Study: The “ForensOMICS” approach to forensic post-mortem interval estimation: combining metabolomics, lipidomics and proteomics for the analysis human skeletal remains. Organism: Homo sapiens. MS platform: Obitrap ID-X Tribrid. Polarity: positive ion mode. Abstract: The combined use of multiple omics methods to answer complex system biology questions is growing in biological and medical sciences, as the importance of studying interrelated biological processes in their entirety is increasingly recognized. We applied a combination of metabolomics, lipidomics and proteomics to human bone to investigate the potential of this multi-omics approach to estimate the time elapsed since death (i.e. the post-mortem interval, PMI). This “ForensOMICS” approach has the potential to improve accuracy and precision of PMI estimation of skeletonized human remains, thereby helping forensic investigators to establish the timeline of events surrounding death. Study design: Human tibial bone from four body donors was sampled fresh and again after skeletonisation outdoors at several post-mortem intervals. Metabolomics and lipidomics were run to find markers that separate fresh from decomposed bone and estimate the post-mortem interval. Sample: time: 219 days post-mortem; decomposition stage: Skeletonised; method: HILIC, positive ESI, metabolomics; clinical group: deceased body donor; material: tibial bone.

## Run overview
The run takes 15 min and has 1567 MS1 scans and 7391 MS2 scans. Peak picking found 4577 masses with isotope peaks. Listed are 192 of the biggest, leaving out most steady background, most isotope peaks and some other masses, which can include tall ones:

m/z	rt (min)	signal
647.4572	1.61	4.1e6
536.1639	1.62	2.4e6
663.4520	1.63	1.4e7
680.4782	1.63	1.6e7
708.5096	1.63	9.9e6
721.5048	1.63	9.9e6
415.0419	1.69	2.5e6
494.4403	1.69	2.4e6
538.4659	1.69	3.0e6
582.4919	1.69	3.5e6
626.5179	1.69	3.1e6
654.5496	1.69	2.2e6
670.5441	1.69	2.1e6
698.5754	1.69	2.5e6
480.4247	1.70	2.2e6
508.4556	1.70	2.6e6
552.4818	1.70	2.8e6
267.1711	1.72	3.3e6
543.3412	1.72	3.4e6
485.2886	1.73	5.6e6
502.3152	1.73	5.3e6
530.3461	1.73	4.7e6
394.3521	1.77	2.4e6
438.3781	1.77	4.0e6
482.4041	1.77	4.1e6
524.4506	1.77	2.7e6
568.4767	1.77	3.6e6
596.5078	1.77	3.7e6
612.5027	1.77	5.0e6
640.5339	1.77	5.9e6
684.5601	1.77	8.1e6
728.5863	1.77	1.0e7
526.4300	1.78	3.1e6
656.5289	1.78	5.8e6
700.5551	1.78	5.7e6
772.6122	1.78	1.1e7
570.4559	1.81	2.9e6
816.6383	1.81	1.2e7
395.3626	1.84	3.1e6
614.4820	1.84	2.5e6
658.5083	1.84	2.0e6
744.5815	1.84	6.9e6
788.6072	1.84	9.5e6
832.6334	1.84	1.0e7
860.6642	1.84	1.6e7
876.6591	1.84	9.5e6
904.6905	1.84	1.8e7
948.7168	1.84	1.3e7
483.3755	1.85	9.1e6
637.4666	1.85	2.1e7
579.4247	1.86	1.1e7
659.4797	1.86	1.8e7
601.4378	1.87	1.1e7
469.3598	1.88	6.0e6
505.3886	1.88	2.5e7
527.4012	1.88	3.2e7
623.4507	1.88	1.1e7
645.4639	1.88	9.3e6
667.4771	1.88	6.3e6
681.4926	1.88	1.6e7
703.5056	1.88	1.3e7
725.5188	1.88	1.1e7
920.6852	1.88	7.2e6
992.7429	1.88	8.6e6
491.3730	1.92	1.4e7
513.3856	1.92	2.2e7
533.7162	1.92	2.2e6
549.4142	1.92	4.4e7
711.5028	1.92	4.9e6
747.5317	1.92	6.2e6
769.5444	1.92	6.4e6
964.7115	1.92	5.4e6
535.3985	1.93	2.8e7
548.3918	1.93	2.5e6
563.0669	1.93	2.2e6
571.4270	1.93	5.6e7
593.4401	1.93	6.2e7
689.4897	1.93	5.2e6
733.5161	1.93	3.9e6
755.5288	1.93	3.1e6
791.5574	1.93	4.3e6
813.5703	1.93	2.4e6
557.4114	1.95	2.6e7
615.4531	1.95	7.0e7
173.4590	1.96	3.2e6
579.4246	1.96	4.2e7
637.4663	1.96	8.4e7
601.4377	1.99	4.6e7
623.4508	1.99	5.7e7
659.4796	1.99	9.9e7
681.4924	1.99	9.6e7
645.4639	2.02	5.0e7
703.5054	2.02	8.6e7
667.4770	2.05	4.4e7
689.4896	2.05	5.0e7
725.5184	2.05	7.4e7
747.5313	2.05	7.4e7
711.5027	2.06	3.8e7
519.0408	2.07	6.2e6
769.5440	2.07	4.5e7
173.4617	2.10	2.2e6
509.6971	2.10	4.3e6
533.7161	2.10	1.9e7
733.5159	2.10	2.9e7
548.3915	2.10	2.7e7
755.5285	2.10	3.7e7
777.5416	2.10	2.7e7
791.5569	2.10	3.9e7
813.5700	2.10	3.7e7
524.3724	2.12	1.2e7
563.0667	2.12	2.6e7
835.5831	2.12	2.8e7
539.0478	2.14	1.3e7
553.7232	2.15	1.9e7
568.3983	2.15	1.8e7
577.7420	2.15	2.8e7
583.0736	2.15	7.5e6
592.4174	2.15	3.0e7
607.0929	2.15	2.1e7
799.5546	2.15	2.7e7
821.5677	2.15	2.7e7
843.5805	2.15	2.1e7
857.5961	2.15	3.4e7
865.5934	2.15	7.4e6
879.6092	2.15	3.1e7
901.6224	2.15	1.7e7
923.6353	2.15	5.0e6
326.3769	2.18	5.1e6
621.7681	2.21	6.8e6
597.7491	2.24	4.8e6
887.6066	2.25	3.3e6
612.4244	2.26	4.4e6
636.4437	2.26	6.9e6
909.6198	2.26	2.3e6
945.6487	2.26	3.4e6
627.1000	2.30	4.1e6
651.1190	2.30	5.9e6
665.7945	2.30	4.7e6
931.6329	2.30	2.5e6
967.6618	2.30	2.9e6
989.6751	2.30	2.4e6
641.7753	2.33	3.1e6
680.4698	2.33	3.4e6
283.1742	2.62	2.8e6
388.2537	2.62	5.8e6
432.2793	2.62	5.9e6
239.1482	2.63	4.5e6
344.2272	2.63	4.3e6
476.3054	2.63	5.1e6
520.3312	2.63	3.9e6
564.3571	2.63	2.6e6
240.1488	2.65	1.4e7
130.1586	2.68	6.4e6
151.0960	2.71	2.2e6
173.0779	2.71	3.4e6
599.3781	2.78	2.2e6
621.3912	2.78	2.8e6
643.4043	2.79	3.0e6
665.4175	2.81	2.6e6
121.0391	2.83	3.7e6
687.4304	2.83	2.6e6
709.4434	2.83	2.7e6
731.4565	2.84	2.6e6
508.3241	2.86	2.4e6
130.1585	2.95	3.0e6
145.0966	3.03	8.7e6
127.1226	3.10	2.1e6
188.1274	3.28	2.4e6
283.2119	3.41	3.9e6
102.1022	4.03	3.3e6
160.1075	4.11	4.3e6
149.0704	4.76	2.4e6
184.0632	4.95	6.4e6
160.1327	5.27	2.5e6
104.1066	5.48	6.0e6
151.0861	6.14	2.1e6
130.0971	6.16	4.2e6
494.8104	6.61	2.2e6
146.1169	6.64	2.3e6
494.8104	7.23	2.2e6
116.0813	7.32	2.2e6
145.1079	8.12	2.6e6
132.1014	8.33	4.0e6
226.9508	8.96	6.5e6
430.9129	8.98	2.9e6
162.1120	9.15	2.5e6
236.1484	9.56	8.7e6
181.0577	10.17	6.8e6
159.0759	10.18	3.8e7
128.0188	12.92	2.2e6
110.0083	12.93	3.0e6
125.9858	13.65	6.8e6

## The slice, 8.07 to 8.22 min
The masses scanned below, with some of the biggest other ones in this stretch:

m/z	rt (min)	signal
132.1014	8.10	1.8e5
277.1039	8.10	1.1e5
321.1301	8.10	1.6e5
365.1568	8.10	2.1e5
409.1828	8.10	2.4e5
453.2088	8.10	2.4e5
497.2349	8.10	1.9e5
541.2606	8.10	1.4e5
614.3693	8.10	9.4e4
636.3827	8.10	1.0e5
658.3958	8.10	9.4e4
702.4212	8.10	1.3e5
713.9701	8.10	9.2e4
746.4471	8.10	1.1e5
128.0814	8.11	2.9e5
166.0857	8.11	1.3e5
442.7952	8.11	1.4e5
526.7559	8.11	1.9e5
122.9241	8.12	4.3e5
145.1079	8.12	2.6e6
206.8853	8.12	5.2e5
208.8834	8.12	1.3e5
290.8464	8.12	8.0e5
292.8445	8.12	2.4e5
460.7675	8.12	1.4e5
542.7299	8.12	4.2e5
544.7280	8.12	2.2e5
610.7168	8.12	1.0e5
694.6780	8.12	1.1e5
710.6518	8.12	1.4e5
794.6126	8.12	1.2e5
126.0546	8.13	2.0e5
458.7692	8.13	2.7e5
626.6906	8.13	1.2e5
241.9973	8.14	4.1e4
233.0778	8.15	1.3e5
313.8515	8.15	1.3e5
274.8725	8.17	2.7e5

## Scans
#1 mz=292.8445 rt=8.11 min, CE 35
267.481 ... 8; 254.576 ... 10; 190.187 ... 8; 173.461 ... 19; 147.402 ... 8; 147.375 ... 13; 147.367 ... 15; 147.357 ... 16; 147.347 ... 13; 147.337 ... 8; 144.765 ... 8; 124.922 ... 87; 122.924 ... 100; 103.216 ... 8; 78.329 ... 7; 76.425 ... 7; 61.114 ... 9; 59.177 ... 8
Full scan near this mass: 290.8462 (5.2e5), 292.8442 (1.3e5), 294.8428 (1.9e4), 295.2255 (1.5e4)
Likely inorganic or metal-containing ion. A better scan would help confirm this. Estimated probability 0.78.

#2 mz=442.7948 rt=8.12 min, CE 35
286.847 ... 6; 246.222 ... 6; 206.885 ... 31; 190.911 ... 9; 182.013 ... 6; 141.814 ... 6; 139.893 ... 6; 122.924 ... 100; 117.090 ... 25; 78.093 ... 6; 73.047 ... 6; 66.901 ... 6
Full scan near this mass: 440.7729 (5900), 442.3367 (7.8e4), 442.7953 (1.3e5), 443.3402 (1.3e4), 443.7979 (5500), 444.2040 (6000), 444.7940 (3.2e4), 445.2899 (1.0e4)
Likely inorganic or metal-containing ion. Estimated probability 0.80.

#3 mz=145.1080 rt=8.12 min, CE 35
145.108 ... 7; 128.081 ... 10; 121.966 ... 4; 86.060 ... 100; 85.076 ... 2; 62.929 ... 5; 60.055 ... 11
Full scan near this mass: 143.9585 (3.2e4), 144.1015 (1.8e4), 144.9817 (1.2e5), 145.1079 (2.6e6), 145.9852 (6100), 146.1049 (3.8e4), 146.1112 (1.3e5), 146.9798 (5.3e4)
[M+H]+ of C5H12N4O, probably 4-guanidinobutanamide, NC(=O)CCCN=C(N)N. Estimated probability 0.82.
Ranked candidates for C5H12N4O [M+H]+: 4-guanidinobutanamide, NC(=O)CCCN=C(N)N: 82%; not listed: 18%
Peaks: 86.060: C4H8NO+ (*CCCC(N)=O); 128.081: C5H10N3O+ loss of NH3; 145.108: precursor

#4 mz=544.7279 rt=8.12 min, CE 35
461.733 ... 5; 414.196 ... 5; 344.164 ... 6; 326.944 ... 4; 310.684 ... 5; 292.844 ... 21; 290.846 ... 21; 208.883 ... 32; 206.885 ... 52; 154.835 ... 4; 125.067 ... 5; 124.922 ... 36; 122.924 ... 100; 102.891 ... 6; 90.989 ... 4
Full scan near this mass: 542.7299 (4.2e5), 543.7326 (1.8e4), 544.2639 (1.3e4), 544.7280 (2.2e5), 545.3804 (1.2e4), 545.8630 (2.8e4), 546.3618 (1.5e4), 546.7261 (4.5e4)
Likely inorganic or metal-containing ion. Estimated probability 0.80.

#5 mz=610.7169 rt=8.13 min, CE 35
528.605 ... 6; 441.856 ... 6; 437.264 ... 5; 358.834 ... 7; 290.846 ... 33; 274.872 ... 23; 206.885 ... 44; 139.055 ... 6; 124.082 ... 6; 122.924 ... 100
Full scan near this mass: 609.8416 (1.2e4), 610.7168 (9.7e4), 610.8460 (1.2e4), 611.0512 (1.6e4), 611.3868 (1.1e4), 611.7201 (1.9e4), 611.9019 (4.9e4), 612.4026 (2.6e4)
Likely inorganic or metal-containing ion. Estimated probability 0.80.

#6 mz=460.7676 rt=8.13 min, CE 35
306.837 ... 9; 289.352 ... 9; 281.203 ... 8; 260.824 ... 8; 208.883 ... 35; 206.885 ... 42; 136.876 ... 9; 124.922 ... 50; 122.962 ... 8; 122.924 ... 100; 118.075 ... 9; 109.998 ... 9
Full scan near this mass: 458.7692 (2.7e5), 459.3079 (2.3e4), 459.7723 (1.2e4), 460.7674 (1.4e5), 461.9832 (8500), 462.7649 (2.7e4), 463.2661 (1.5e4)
Likely inorganic or metal-containing ion. Estimated probability 0.80.

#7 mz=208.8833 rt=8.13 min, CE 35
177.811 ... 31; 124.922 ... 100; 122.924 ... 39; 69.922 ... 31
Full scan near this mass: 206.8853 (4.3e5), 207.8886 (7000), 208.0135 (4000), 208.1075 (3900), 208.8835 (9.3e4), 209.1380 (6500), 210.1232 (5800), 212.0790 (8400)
Likely inorganic or metal-containing ion. Estimated probability 0.65.

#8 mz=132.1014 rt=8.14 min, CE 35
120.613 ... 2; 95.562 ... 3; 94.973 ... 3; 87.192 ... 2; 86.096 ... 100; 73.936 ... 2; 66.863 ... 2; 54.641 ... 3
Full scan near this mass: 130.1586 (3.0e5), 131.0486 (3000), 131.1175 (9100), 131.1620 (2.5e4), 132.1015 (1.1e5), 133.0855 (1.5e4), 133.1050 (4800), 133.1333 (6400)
Likely formula C6H13NO2 ([M+H]+, ion C6H14NO2+). Estimated probability 0.83. Class: Carboxylic acids and derivatives.
Peaks: 86.096: C5H12N+ loss of CH2O2

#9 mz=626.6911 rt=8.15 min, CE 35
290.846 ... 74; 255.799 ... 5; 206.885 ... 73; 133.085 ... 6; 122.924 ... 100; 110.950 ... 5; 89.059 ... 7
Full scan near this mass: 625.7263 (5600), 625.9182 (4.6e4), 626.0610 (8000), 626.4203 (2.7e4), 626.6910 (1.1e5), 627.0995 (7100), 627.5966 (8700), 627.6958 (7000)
Formula: undetermined. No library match.

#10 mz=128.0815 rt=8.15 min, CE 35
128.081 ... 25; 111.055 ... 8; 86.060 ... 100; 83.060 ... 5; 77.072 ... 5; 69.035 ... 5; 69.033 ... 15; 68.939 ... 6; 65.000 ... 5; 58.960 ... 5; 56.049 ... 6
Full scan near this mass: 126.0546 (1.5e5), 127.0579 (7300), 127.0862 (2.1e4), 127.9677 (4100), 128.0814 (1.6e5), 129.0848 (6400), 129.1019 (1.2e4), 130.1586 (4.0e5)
Appears at about the same time as scan 3, and the two masses fit one molecule, C5H12N4O, as [M+H]+ there and [M+H-NH3]+ here. So this ion is probably C5H10N3O+.
Peaks: 56.049: C3H6N+ loss of C2H4N2O; 69.033: C4H5O+ loss of CH5N3; 83.060: C4H7N2+ loss of CH3NO; 86.060: C4H8NO+ loss of CH2N2; 111.055: C5H7N2O+ loss of NH3; 128.081: precursor

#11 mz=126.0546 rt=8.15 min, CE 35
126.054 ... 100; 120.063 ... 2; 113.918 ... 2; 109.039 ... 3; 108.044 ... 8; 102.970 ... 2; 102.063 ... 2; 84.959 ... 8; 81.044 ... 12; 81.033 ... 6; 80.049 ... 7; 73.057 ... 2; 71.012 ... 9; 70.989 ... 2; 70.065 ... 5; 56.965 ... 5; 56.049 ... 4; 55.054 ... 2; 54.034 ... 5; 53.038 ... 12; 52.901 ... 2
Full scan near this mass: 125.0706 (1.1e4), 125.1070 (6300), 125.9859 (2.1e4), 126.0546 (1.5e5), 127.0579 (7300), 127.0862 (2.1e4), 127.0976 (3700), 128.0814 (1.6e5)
Likely formula C6H7NO2 ([M+H]+, ion C6H8NO2+). Estimated probability 0.92.
Ranked candidates for C6H7NO2 [M+H]+: 2-methyl-4H-1,4-oxazepin-5-one, CC1=CNC(=O)C=CO1: 8%; Cc1c[nH]c(=O)cc1O: 7%; 2H-oxazocin-6-ol, Oc1ccc[nH]occ1: 4%; 4-hydroxy-2-methyl-3H-pyridin-6-one, CC1=NC(=O)C=C(O)C1: 4%; not listed: 77%
Peaks: 53.038: C4H5+ loss of C2H3NO2; 54.034: C3H4N+ loss of C3H4O2; 55.054: C4H7+ loss of C2HNO2; 56.049: C3H6N+ loss of C3H2O2; 70.065: C4H8N+ loss of C2O2; 71.012: C3H3O2+ loss of C3H5N; 80.049: C5H6N+ loss of CH2O2; 81.033: C5H5O+ loss of CH3NO; 108.044: C6H6NO+ loss of H2O; 126.054: precursor

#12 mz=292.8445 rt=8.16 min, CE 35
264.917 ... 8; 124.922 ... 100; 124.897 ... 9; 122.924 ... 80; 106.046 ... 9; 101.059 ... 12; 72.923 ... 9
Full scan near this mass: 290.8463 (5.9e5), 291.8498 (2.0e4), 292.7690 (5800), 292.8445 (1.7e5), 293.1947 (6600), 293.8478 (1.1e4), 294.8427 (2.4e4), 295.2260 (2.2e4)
Likely inorganic or metal-containing ion. Estimated probability 0.80.

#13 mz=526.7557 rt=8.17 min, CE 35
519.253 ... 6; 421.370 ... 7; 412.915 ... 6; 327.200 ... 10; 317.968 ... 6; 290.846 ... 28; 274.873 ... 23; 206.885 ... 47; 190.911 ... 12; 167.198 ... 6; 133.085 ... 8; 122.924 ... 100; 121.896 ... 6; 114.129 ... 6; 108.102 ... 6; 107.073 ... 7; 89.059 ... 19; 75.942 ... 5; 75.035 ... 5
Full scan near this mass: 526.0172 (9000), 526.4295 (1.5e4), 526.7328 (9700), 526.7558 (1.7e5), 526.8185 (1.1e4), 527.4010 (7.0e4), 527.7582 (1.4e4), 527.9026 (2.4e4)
Likely inorganic or metal-containing ion. Estimated probability 0.80.

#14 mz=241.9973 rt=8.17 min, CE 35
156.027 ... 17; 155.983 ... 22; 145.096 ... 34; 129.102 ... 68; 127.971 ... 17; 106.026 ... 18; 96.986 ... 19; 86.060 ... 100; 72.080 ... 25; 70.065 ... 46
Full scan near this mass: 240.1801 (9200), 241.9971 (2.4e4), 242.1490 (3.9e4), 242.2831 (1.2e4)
Formula: undetermined. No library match. The spectrum may be mixed.

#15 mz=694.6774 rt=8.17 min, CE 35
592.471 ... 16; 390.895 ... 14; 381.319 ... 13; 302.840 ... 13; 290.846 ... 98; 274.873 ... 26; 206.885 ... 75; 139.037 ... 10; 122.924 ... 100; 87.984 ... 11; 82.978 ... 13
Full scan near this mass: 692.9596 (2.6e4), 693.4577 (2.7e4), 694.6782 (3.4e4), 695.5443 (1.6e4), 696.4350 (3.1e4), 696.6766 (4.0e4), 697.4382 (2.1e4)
Likely inorganic or metal-containing ion. Estimated probability 0.80.

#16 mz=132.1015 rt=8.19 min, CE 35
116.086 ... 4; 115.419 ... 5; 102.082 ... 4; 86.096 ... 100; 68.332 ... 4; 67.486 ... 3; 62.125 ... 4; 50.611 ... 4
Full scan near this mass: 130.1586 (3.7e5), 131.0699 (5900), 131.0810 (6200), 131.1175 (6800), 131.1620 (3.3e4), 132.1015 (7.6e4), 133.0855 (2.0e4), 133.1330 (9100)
Likely formula C6H13NO2 ([M+H]+, ion C6H14NO2+). Estimated probability 0.84. Class: Carboxylic acids and derivatives.
Peaks: 86.096: C5H12N+ loss of CH2O2

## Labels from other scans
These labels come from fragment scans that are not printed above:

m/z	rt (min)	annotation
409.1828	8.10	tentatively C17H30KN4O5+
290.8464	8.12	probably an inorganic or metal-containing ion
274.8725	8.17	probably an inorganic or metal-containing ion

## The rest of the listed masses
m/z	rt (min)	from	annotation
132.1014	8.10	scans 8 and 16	probably C6H13NO2 [M+H]+
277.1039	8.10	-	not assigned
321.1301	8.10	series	likely a PEG-type polymer or detergent, in a series with steps of C2H4O
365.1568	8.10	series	likely a PEG-type polymer or detergent, in a series with steps of C2H4O
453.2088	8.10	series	likely a PEG-type polymer or detergent, in a series with steps of C2H4O
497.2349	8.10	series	likely a PEG-type polymer or detergent, in a series with steps of C2H4O
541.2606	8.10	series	likely a PEG-type polymer or detergent, in a series with steps of C2H4O
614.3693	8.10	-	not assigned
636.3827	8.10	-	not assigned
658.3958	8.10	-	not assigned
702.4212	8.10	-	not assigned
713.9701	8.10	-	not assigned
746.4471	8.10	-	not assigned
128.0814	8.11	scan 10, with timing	probably [M+H-NH3]+ of the molecule that gives 145.1079 (likely 4-guanidinobutanamide)
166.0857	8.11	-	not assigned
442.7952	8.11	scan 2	probably an inorganic or metal-containing ion
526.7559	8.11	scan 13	probably an inorganic or metal-containing ion
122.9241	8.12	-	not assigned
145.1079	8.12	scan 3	likely 4-guanidinobutanamide, C5H12N4O [M+H]+
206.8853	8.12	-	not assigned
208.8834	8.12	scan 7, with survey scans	probably an isotope peak of 206.8853
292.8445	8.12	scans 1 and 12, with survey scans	probably an isotope peak of 290.8464
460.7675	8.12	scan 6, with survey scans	probably an isotope peak of 458.7692
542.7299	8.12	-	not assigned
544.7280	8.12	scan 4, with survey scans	probably an isotope peak of 542.7299
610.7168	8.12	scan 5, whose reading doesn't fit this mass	not assigned
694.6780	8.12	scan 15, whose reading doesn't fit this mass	not assigned
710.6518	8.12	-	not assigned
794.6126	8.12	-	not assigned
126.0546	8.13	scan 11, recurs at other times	probably C6H7NO2 [M+H]+ (perhaps background, or a peak's tail)
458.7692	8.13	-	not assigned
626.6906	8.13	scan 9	not assigned
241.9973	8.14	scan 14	not assigned
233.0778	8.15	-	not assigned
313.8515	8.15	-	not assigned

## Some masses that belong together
- At 8.12 min, 2 masses probably come from one molecule, likely 4-guanidinobutanamide (C5H12N4O): 145.1079 [M+H]+ and 128.0814 [M+H-NH3]+.